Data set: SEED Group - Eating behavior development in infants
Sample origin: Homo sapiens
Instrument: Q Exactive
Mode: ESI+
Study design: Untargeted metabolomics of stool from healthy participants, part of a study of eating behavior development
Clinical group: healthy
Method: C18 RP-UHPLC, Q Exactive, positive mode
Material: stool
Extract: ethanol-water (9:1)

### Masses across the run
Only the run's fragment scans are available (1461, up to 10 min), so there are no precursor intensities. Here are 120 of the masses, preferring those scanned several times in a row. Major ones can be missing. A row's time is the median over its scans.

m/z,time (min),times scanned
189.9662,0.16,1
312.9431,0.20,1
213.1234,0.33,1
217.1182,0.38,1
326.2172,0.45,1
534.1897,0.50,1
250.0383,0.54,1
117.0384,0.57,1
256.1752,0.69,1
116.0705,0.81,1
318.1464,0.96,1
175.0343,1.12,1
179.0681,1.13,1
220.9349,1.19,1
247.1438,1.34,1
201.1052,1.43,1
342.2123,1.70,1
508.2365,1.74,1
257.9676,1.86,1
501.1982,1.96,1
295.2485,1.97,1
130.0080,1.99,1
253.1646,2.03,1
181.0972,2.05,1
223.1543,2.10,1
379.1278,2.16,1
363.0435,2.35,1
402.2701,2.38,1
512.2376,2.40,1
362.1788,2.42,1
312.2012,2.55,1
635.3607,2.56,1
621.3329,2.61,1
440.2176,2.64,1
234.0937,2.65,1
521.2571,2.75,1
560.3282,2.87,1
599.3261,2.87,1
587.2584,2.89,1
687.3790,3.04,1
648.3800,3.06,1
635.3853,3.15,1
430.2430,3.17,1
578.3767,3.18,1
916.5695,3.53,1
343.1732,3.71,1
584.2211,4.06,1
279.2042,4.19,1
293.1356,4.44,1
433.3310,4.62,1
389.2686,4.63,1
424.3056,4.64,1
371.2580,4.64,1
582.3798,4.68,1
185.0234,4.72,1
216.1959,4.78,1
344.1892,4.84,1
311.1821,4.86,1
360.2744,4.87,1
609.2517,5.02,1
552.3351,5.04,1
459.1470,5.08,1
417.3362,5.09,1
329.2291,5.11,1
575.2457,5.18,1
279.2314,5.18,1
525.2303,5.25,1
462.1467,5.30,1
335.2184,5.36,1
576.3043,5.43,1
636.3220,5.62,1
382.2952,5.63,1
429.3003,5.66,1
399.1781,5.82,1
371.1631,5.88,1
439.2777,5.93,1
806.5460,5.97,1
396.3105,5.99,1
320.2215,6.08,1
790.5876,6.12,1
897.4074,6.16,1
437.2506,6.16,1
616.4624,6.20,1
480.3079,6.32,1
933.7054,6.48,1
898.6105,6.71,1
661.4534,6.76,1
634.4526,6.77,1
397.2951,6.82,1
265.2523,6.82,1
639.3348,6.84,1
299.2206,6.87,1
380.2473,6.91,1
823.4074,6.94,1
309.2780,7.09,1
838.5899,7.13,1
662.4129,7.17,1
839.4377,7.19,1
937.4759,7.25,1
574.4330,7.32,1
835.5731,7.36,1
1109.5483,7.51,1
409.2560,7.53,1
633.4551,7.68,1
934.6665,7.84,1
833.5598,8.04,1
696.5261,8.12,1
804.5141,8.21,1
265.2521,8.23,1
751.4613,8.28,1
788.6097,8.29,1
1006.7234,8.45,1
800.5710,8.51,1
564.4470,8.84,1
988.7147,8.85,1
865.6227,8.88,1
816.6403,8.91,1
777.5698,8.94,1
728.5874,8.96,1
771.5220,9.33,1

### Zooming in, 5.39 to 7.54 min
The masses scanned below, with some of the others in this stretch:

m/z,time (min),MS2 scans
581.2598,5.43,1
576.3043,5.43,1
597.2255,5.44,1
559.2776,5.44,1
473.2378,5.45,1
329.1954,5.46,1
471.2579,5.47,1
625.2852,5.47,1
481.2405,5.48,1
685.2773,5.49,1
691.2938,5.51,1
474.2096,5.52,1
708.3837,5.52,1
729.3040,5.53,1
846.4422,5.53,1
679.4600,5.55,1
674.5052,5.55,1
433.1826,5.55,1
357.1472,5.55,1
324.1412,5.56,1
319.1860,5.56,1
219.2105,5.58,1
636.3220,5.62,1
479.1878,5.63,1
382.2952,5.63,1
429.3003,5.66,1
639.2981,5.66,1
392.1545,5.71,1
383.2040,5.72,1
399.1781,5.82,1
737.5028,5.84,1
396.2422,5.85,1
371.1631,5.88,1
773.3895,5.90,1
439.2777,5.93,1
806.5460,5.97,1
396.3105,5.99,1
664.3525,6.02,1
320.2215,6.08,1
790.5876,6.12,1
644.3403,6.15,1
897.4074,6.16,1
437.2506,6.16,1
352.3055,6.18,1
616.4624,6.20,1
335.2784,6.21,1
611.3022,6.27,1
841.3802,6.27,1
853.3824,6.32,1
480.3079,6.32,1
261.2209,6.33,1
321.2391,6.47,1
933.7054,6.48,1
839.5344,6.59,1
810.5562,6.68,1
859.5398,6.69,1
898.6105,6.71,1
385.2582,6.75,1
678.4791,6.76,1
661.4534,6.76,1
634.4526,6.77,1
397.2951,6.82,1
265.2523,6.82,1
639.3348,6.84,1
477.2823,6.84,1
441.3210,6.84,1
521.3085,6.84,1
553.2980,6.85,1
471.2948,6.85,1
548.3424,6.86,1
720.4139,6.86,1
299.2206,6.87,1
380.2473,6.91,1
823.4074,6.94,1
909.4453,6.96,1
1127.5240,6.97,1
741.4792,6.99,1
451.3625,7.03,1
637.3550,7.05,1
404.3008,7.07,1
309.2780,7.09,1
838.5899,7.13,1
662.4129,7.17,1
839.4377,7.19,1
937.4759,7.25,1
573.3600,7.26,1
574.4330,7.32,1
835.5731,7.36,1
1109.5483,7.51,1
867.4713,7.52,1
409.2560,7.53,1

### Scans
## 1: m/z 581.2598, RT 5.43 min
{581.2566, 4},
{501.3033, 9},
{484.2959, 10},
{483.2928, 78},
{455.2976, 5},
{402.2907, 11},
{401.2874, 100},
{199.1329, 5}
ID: Ion formula probably C24H46NaO12S+. Estimated probability 0.74.
Peak assignments: 581.2566 = C24H46NaO12S+ (precursor) | 501.3033 = C24H46NaO9+ | 483.2928 = C24H44NaO8+ | 455.2976 = C23H44NaO7+ | 401.2874 = C20H42NaO6+ | 199.1329 = C11H19O3+

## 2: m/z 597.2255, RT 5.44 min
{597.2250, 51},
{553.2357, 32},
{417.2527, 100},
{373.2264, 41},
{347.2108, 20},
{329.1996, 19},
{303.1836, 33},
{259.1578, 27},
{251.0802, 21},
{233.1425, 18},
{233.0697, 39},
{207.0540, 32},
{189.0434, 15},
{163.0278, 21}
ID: Precursor loses CO2 to 553.2357.

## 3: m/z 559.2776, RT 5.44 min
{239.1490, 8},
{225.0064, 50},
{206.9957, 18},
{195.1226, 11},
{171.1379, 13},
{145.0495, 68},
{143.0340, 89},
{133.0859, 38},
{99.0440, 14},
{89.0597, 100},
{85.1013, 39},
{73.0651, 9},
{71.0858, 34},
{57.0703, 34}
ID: Ion formula probably C24H47O12S+. Another ion of the same compound would help confirm this. Estimated probability 0.52.
Peak assignments: 239.1490 = C10H23O6+ | 225.0064 = C6H9O7S+ | 206.9957 = C6H7O6S+ | 195.1226 = C8H19O5+ | 171.1379 = C10H19O2+ | 145.0495 = C6H9O4+ | 143.0340 = C6H7O4+ | 99.0440 = C5H7O2+ | 89.0597 = C4H9O2+ | 85.1013 = C6H13+ | 73.0651 = C4H9O+ | 71.0858 = C5H11+ | 57.0703 = C4H9+

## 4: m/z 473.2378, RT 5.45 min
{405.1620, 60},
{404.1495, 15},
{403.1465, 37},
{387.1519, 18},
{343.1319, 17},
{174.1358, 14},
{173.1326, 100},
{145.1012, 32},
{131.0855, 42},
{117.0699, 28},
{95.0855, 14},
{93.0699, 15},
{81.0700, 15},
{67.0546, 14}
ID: Ion formula C23H37O10+; adduct and structure open. Estimated probability 0.99.
Peak assignments: 173.1326 = C13H17+ | 145.1012 = C11H13+ | 131.0855 = C10H11+ | 117.0699 = C9H9+ | 95.0855 = C7H11+ | 93.0699 = C7H9+ | 81.0700 = C6H9+ | 67.0546 = C5H7+

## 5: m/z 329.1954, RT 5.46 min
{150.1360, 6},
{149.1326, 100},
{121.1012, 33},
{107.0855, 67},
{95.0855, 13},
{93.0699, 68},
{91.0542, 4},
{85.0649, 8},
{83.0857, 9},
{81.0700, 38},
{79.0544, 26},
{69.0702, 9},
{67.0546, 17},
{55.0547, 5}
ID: C17H29O6+; most likely C17H28O6 as [M+H]+. No structure assigned. Estimated probability 0.87. Likely class: Carboxylic acids and derivatives.
Peak assignments: 149.1326 = C11H17+ | 107.0855 = C8H11+ | 95.0855 = C7H11+ | 93.0699 = C7H9+ | 91.0542 = C7H7+ | 85.0649 = C5H9O+ | 83.0857 = C6H11+ | 81.0700 = C6H9+ | 79.0544 = C6H7+ | 69.0702 = C5H9+ | 67.0546 = C5H7+ | 55.0547 = C4H7+

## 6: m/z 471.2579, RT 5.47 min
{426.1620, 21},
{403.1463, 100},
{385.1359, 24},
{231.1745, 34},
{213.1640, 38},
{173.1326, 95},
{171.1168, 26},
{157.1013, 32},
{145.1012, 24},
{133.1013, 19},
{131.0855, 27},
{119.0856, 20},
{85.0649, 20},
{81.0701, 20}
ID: Ion formula probably C24H39O9+. Estimated probability 0.62.
Peak assignments: 231.1745 = C16H23O+ | 213.1640 = C16H21+ | 173.1326 = C13H17+ | 171.1168 = C13H15+ | 157.1013 = C12H13+ | 145.1012 = C11H13+ | 131.0855 = C10H11+ | 119.0856 = C9H11+ | 85.0649 = C5H9O+ | 81.0701 = C6H9+

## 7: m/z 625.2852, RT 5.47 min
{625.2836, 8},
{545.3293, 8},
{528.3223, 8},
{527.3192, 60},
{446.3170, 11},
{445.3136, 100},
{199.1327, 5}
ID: C26H50NaO13S+; most likely C26H50O13S as [M+Na]+. No structure assigned. Another ion of the same compound would help confirm this. Estimated probability 0.89.
Peak assignments: 625.2836 = C26H50NaO13S+ (precursor) | 545.3293 = C26H50NaO10+ | 527.3192 = C26H48NaO9+ | 445.3136 = C22H46NaO7+ | 199.1327 = C11H19O3+

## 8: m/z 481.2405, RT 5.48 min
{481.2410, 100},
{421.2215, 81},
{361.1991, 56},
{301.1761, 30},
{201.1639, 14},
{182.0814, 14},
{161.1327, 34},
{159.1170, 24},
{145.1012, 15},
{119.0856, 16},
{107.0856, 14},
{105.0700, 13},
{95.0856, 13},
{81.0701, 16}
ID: Ion formula probably C23H38NaO9+. Estimated probability 0.59.
Peak assignments: 481.2410 = C23H38NaO9+ (precursor) | 361.1991 = C19H30NaO5+ | 301.1761 = C17H26NaO3+ | 201.1639 = C15H21+ | 161.1327 = C12H17+ | 159.1170 = C12H15+ | 145.1012 = C11H13+ | 119.0856 = C9H11+ | 107.0856 = C8H11+ | 105.0700 = C8H9+ | 95.0856 = C7H11+ | 81.0701 = C6H9+

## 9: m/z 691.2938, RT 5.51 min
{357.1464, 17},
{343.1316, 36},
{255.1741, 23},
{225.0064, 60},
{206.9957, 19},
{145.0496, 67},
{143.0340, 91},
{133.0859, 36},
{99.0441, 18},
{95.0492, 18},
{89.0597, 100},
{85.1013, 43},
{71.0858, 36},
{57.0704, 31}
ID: By mass alone: 99.0441 C5H7O2+, 95.0492 C6H7O+, 89.0597 C4H9O2+, 85.1013 C6H13+, 71.0858 C5H11+, 57.0704 C4H9+. Commonly read as 89.0597 (polyethylene glycol unit), though other structures fit.

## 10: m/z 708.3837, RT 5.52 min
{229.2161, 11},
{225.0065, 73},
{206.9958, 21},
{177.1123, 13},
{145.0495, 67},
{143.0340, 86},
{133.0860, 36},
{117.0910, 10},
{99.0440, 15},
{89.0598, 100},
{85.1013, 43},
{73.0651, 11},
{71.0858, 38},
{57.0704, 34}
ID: By mass alone: 117.0910 C6H13O2+, 99.0440 C5H7O2+, 89.0598 C4H9O2+, 85.1013 C6H13+, 73.0651 C4H9O+, 71.0858 C5H11+, 57.0704 C4H9+. Commonly read as 89.0598 (polyethylene glycol unit), though other structures fit.

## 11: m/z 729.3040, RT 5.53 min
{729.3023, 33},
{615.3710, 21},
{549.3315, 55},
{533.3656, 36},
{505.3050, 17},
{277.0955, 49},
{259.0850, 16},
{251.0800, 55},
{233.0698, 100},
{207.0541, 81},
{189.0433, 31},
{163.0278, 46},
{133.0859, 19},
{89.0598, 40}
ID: By mass alone: 89.0598 C4H9O2+. Commonly read as 89.0598 (polyethylene glycol unit), though other structures fit.

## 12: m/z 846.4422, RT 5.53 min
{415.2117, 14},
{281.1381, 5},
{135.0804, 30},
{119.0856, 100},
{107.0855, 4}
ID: By mass alone: 135.0804 C9H11O+, 119.0856 C9H11+.

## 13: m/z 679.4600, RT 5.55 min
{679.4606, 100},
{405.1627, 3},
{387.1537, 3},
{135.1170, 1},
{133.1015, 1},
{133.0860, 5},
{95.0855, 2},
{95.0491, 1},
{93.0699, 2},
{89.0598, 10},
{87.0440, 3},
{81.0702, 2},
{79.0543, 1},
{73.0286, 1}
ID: Tentatively PPG (11), CC(O)COC(C)COC(C)COC(C)COC(C)COC(C)COC(C)COC(C)COC(C)COC(C)COC(C)CO (C33H68O12, [M+Na]+). Another ion of the same compound would help confirm this. Estimated probability 0.59.
Peak assignments: 679.4606 = C33H68NaO12+ (precursor) | 135.1170 = C10H15+ | 95.0855 = C7H11+ | 95.0491 = C6H7O+ | 93.0699 = C7H9+ | 89.0598 = C4H9O2+ | 87.0440 = C4H7O2+ | 81.0702 = C6H9+ | 79.0543 = C6H7+ | 73.0286 = C3H5O2+

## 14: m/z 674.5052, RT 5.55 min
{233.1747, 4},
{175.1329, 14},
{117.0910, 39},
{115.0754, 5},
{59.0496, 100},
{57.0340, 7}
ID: Elutes with scan 13, and together they fit one molecule, C33H68O12, as [M+Na]+ there and [M+NH4]+ here. [M+NH4]+ of C33H68O12: PPG (11), CC(O)COC(C)COC(C)COC(C)COC(C)COC(C)COC(C)COC(C)COC(C)COC(C)COC(C)CO. Estimated probability 0.94. Likely class: Organooxygen compounds.
Structure candidates for C33H68O12 [M+NH4]+, most likely first: PPG (11), CC(O)COC(C)COC(C)COC(C)COC(C)COC(C)COC(C)COC(C)COC(C)COC(C)COC(C)CO, p=0.94 | other, p=0.06
Peak assignments: 233.1747 = C12H25O4+ | 175.1329 = C9H19O3+ | 117.0910 = C6H13O2+ | 115.0754 = C6H11O2+ | 59.0496 = C3H7O+ | 57.0340 = C3H5O+

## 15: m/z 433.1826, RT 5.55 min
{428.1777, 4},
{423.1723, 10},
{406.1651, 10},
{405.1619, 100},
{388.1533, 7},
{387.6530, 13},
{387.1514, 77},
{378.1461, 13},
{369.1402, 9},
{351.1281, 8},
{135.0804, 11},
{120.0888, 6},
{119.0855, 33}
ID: By mass alone: 135.0804 C9H11O+, 119.0855 C9H11+.

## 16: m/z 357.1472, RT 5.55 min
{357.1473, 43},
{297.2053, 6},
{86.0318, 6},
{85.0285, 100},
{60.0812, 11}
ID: By mass alone: 85.0285 C4H5O2+, 60.0812 C3H10N+. Commonly read as 85.0285 (the acylcarnitine marker), though other structures fit. Ranked ion formulas (unconfirmed): C16H25N2O5S+ 0.27.

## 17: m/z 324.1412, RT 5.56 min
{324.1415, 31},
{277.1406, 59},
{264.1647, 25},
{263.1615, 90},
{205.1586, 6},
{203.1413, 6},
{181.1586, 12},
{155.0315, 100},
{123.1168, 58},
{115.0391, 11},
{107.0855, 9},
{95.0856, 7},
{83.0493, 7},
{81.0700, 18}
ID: C14H23NNaO6+; most likely C14H23NO6 as [M+Na]+. No structure assigned. Estimated probability 0.89. Likely class: Fatty Acyls.
Peak assignments: 324.1415 = C14H23NNaO6+ (precursor) | 203.1413 = C12H20NaO+ | 181.1586 = C12H21O+ | 155.0315 = C5H8NaO4+ | 123.1168 = C9H15+ | 115.0391 = C5H7O3+ | 107.0855 = C8H11+ | 95.0856 = C7H11+ | 83.0493 = C5H7O+ | 81.0700 = C6H9+

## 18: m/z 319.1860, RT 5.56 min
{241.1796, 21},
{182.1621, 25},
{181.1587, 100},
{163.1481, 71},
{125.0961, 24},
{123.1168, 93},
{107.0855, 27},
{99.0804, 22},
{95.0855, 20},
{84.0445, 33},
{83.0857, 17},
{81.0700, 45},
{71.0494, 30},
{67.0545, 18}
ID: Appears at about the same time as scan 17, and the two masses fit one molecule, C14H23NO6, as [M+Na]+ there and [M+NH4]+ here. That would make the ion C14H27N2O6+.
Peak assignments: 181.1587 = C12H21O+ | 163.1481 = C12H19+ | 125.0961 = C8H13O+ | 123.1168 = C9H15+ | 107.0855 = C8H11+ | 99.0804 = C6H11O+ | 95.0855 = C7H11+ | 84.0445 = C4H6NO+ | 83.0857 = C6H11+ | 81.0700 = C6H9+ | 71.0494 = C4H7O+ | 67.0545 = C5H7+

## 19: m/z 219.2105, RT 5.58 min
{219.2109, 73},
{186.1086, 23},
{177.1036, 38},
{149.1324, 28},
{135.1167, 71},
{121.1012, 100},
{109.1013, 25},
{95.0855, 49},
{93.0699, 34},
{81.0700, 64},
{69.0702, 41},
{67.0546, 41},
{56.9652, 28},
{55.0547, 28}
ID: Ion formula C16H27+; adduct and structure open. Estimated probability 1.00.
Peak assignments: 219.2109 = C16H27+ (precursor) | 149.1324 = C11H17+ | 135.1167 = C10H15+ | 109.1013 = C8H13+ | 95.0855 = C7H11+ | 93.0699 = C7H9+ | 81.0700 = C6H9+ | 69.0702 = C5H9+ | 67.0546 = C5H7+ | 55.0547 = C4H7+

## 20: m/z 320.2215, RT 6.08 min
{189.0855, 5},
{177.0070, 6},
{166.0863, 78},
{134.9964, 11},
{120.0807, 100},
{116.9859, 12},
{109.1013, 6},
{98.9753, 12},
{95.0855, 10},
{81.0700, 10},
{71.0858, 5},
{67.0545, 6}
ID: C19H29NO3, [M+H]+: Phe-C10:0 or an isomer (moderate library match). CCCCCCCCCC(=O)NC(Cc1ccccc1)C(=O)O.
Peak assignments: 166.0863 = C9H12NO2+ | 120.0807 = C8H10N+ | 95.0855 = C7H11+ | 81.0700 = C6H9+ | 71.0858 = C5H11+

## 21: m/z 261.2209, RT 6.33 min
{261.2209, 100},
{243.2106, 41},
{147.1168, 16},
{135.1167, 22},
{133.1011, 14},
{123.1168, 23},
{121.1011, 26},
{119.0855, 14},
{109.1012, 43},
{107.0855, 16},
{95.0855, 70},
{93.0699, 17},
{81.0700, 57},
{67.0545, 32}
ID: Tentatively the lipid FA 18:3 (C18H30O2, [M+H-H2O]+). Estimated probability 0.53.
Peak assignments: 261.2209 = C18H29O+ (precursor) | 243.2106 = C18H27+ | 147.1168 = C11H15+ | 135.1167 = C10H15+ | 123.1168 = C9H15+ | 119.0855 = C9H11+ | 109.1012 = C8H13+ | 107.0855 = C8H11+ | 95.0855 = C7H11+ | 93.0699 = C7H9+ | 81.0700 = C6H9+ | 67.0545 = C5H7+

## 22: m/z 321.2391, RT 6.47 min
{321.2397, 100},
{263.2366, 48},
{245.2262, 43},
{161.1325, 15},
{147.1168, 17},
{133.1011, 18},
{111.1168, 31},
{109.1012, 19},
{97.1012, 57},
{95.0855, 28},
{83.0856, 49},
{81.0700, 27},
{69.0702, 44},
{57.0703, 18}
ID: C18H34NaO3+; most likely C18H34O3 as [M+Na]+. No structure assigned. Estimated probability 0.71. Likely class: Fatty Acyls. Another ion of the same compound would help confirm this.
Peak assignments: 321.2397 = C18H34NaO3+ (precursor) | 263.2366 = C18H31O+ | 245.2262 = C18H29+ | 161.1325 = C12H17+ | 147.1168 = C11H15+ | 111.1168 = C8H15+ | 109.1012 = C8H13+ | 97.1012 = C7H13+ | 95.0855 = C7H11+ | 83.0856 = C6H11+ | 81.0700 = C6H9+ | 69.0702 = C5H9+ | 57.0703 = C4H9+

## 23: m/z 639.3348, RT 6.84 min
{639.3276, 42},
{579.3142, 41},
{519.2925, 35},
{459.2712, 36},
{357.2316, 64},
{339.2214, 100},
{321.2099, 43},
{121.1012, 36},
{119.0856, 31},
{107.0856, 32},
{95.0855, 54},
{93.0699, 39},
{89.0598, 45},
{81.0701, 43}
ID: Precursor loses C2H4O2 to 579.3142, C6H12O6 to 459.2712. By mass alone: 119.0856 C9H11+, 107.0856 C8H11+, 95.0855 C7H11+, 93.0699 C7H9+, 89.0598 C4H9O2+, 81.0701 C6H9+. Commonly read as 89.0598 (polyethylene glycol unit), though other structures fit.

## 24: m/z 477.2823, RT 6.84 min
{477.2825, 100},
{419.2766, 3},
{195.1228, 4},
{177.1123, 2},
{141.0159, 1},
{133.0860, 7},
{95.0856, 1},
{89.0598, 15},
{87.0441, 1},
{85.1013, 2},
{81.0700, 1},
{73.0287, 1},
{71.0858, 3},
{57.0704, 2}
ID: Ion formula probably C25H42NaO7+. Estimated probability 0.77.
Peak assignments: 477.2825 = C25H42NaO7+ (precursor) | 419.2766 = C23H40NaO5+ | 195.1228 = C8H19O5+ | 141.0159 = C4H6NaO4+ | 95.0856 = C7H11+ | 87.0441 = C4H7O2+ | 85.1013 = C6H13+ | 81.0700 = C6H9+ | 73.0287 = C3H5O2+ | 71.0858 = C5H11+ | 57.0704 = C4H9+

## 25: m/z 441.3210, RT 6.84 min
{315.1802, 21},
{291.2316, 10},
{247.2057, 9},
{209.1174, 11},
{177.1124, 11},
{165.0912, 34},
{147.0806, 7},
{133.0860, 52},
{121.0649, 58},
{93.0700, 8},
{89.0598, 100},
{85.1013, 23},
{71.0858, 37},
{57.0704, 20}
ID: Tentatively CCCCCCCCCc1ccc(OCCOCCOCCOCCOCCO)cc1 or a related isomer (C25H44O6, [M+H]+). Estimated probability 0.52.
Structure candidates for C25H44O6 [M+H]+, most likely first: CCCCCCCCCc1ccc(OCCOCCOCCOCCOCCO)cc1, p=0.28 | CCCCCCC(C)(C)c1ccc(OCCOCCOCCOCCOCCO)cc1, p=0.14 | other, p=0.58
Peak assignments: 315.1802 = C16H27O6+ | 291.2316 = C19H31O2+ | 247.2057 = C17H27O+ | 209.1174 = C12H17O3+ | 165.0912 = C10H13O2+ | 147.0806 = C10H11O+ | 121.0649 = C8H9O+ | 93.0700 = C7H9+ | 85.1013 = C6H13+ | 71.0858 = C5H11+ | 57.0704 = C4H9+

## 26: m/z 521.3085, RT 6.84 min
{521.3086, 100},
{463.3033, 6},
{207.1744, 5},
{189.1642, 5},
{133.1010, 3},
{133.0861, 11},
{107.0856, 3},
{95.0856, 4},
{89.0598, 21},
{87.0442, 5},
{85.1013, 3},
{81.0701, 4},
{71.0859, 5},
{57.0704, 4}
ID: C27H46NaO8+; most likely C27H46O8 as [M+Na]+. No structure assigned. Another ion of the same compound would help confirm this. Estimated probability 0.74.
Peak assignments: 521.3086 = C27H46NaO8+ (precursor) | 207.1744 = C14H23O+ | 189.1642 = C14H21+ | 107.0856 = C8H11+ | 95.0856 = C7H11+ | 87.0442 = C4H7O2+ | 85.1013 = C6H13+ | 81.0701 = C6H9+ | 71.0859 = C5H11+ | 57.0704 = C4H9+

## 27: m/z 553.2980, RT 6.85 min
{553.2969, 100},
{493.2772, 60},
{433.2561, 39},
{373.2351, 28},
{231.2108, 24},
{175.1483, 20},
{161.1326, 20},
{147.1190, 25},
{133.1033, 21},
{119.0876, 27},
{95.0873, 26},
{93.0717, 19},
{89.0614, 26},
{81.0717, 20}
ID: Ion formula probably C27H46NaO10+.

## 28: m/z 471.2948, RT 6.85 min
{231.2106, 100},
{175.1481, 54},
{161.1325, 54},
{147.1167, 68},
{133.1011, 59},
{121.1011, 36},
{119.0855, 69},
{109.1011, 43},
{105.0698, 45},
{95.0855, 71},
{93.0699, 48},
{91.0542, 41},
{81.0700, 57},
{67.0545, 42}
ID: C25H43O8+; most likely C25H42O8 as [M+H]+. No structure assigned. Estimated probability 0.81.
Structure candidates for C25H42O8 [M+H]+, most likely first: methyl (E,9S,12S,13S)-9,12,13-triacetyloxyoctadec-10-enoate, CCCCCC(OC(C)=O)C(C=CC(CCCCCCCC(=O)OC)OC(C)=O)OC(C)=O, p=0.18 | methyl 11,12,15-triacetyloxyoctadec-13-enoate, CCCC(C=CC(OC(C)=O)C(CCCCCCCCCC(=O)OC)OC(C)=O)OC(C)=O, p=0.09 | other, p=0.73
Peak assignments: 231.2106 = C17H27+ | 175.1481 = C13H19+ | 161.1325 = C12H17+ | 147.1167 = C11H15+ | 119.0855 = C9H11+ | 109.1011 = C8H13+ | 105.0698 = C8H9+ | 95.0855 = C7H11+ | 93.0699 = C7H9+ | 91.0542 = C7H7+ | 81.0700 = C6H9+ | 67.0545 = C5H7+

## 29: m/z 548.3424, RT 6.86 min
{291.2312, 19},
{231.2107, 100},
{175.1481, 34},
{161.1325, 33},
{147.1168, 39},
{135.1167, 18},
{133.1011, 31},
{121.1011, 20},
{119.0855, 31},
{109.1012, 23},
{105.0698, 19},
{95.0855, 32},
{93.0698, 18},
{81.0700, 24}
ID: Ion formula probably C27H50NO10+. Estimated probability 0.56.
Peak assignments: 291.2312 = C19H31O2+ | 231.2107 = C17H27+ | 175.1481 = C13H19+ | 161.1325 = C12H17+ | 147.1168 = C11H15+ | 135.1167 = C10H15+ | 119.0855 = C9H11+ | 109.1012 = C8H13+ | 105.0698 = C8H9+ | 95.0855 = C7H11+ | 93.0698 = C7H9+ | 81.0700 = C6H9+

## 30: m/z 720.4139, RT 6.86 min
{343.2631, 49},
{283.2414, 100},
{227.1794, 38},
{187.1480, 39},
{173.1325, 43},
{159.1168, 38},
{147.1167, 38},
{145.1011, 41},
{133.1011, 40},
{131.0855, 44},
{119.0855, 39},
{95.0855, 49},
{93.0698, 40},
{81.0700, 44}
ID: By mass alone: 173.1325 C13H17+, 159.1168 C12H15+, 147.1167 C11H15+, 145.1011 C11H13+, 131.0855 C10H11+, 119.0855 C9H11+, 95.0855 C7H11+, 93.0698 C7H9+, 81.0700 C6H9+. Ranked ion formulas (unconfirmed): C35H62NO14+ 0.15.

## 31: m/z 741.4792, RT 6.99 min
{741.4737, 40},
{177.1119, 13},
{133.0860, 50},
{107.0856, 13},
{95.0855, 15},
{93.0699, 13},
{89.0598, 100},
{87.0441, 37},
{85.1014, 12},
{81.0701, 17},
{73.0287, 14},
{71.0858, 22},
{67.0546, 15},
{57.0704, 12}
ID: Ranked ion formulas (unconfirmed): C40H69O12+ 0.57. Top candidate: [M+H]+ of C40H68O12. If C40H69O12+: fragment formulas: 177.1119 C8H17O4+, 107.0856 C8H11+, 95.0855 C7H11+, 93.0699 C7H9+, 89.0598 C4H9O2+, 87.0441 C4H7O2+, 85.1014 C6H13+, 81.0701 C6H9+, 73.0287 C3H5O2+, 71.0858 C5H11+, 67.0546 C5H7+, 57.0704 C4H9+.

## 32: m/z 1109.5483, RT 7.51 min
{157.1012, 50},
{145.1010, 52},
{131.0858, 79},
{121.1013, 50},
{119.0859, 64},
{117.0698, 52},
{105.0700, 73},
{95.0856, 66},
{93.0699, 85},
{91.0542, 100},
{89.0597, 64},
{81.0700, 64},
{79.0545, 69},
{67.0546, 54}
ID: By mass alone: 157.1012 C12H13+, 145.1010 C11H13+, 131.0858 C10H11+, 119.0859 C9H11+, 117.0698 C9H9+, 105.0700 C8H9+, 95.0856 C7H11+, 93.0699 C7H9+, 91.0542 C7H7+, 89.0597 C4H9O2+, 81.0700 C6H9+, 79.0545 C6H7+, 67.0546 C5H7+. Commonly read as 91.0542 (benzyl or tropylium), 89.0597 (polyethylene glycol unit), though other structures fit.

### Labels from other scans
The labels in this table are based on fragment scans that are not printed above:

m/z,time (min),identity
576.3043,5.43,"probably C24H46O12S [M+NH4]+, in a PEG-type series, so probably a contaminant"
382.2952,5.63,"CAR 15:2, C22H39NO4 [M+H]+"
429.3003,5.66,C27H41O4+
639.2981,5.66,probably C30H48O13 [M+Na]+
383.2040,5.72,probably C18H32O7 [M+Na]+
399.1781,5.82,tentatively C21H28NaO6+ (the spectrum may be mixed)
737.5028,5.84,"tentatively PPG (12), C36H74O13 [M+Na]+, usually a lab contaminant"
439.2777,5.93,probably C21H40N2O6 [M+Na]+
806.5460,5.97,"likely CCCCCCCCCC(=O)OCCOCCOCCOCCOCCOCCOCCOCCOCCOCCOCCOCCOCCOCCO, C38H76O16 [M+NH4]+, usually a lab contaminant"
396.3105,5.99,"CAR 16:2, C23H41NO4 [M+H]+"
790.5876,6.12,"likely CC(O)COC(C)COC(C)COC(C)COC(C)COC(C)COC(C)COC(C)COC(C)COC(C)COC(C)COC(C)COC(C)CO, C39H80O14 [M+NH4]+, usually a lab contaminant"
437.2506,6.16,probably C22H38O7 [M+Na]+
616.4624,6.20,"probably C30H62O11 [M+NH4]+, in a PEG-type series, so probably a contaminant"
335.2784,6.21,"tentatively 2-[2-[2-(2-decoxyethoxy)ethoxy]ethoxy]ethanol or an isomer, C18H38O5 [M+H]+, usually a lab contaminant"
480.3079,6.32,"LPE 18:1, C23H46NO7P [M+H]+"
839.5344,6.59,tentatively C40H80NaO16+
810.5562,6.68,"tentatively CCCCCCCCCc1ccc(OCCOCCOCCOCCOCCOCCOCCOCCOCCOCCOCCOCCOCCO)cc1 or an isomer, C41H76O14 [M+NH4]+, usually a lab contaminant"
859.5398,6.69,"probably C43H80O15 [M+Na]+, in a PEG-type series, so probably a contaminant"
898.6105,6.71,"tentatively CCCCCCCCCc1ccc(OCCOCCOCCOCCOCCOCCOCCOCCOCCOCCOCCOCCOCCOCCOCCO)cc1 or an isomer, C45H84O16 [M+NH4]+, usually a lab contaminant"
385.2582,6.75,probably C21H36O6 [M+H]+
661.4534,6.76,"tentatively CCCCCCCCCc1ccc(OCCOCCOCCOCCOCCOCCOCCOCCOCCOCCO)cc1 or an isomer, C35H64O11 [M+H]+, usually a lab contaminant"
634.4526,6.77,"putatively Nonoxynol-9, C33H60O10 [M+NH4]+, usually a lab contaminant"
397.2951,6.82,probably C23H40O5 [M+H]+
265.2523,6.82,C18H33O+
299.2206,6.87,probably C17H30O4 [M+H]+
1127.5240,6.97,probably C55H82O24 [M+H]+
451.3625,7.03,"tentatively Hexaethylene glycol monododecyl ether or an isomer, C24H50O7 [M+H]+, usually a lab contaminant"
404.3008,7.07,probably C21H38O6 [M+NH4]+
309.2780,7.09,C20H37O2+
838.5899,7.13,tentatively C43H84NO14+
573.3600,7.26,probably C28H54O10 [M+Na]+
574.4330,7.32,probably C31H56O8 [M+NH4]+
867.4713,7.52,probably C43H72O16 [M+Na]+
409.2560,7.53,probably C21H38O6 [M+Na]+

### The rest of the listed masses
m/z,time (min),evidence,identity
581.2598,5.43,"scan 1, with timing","probably [M+Na]+ of the molecule that gives 576.3043 (C24H46O12S), in a PEG-type series, so probably a contaminant"
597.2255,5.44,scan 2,not assigned
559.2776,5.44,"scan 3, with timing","probably [M+H]+ of the molecule that gives 576.3043 (C24H46O12S), in a PEG-type series, so probably a contaminant"
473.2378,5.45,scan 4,C23H37O10+
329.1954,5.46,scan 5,probably C17H28O6 [M+H]+
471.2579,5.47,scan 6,tentatively C24H39O9+
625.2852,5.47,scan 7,"probably C26H50O13S [M+Na]+, in a PEG-type series, so probably a contaminant"
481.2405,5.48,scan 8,tentatively C23H38NaO9+
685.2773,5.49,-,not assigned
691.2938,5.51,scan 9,not assigned
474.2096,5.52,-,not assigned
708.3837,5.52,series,"probably a PEG-type polymer or detergent, one of a series with steps of C2H4O"
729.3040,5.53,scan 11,not assigned
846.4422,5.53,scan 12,not assigned
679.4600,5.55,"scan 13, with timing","probably [M+Na]+ of the molecule that gives 674.5052 (PPG (11)), usually a lab contaminant"
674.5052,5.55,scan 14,"PPG (11), C33H68O12 [M+NH4]+, usually a lab contaminant"
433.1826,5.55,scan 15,not assigned
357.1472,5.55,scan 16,not assigned
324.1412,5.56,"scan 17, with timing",probably [M+Na]+ of the molecule that gives 319.1860 (C14H23NO6)
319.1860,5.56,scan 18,probably C14H23NO6 [M+NH4]+
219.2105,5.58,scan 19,C16H27+
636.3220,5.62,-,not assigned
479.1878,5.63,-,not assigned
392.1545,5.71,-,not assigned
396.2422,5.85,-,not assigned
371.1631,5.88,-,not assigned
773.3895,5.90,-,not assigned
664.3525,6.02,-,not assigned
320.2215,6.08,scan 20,"tentatively Phe-C10:0 or an isomer, C19H29NO3 [M+H]+"
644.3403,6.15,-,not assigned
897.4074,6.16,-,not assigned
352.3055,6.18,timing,"probably [M+NH4]+ of the molecule that gives 335.2784 (C18H38O5), usually a lab contaminant"
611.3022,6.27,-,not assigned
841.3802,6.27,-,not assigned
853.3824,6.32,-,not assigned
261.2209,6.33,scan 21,"tentatively FA 18:3, C18H30O2 [M+H-H2O]+"
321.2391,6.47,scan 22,probably C18H34O3 [M+Na]+
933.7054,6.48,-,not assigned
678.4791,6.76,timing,"probably [M+NH4]+ of the molecule that gives 661.4534 (C35H64O11), usually a lab contaminant"
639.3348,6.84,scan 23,not assigned
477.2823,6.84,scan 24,tentatively C25H42NaO7+
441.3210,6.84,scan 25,"tentatively CCCCCCCCCc1ccc(OCCOCCOCCOCCOCCO)cc1 or an isomer, C25H44O6 [M+H]+, usually a lab contaminant"
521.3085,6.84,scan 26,probably C27H46O8 [M+Na]+
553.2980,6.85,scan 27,tentatively C27H46NaO10+
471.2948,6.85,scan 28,probably C25H42O8 [M+H]+
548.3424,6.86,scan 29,tentatively C27H50NO10+
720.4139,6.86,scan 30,not assigned
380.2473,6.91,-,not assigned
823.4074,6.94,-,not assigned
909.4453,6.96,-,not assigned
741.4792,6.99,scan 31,not assigned
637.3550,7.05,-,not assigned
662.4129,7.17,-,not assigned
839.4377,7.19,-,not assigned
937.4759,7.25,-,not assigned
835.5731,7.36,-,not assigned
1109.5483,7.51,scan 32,not assigned

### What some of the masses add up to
- At 5.43 min, 3 masses probably come from one molecule, C24H46O12S, in a PEG-type series, so probably a contaminant: 576.3043 [M+NH4]+, 559.2776 [M+H]+ and 581.2598 [M+Na]+.
- At 5.55 min, 2 masses probably come from one molecule, PPG (11) (C33H68O12), usually a lab contaminant: 674.5052 [M+NH4]+ and 679.4600 [M+Na]+.
- At 5.56 min, 2 masses probably come from one molecule, C14H23NO6: 319.1860 [M+NH4]+ and 324.1412 [M+Na]+.
- At 6.21 min, 2 masses probably come from one molecule, tentatively 2-[2-[2-(2-decoxyethoxy)ethoxy]ethoxy]ethanol or an isomer (C18H38O5), usually a lab contaminant: 335.2784 [M+H]+ and 352.3055 [M+NH4]+.
- At 6.76 min, 2 masses probably come from one molecule, tentatively CCCCCCCCCc1ccc(OCCOCCOCCOCCOCCOCCOCCOCCOCCOCCO)cc1 or an isomer (C35H64O11), usually a lab contaminant: 661.4534 [M+H]+ and 678.4791 [M+NH4]+.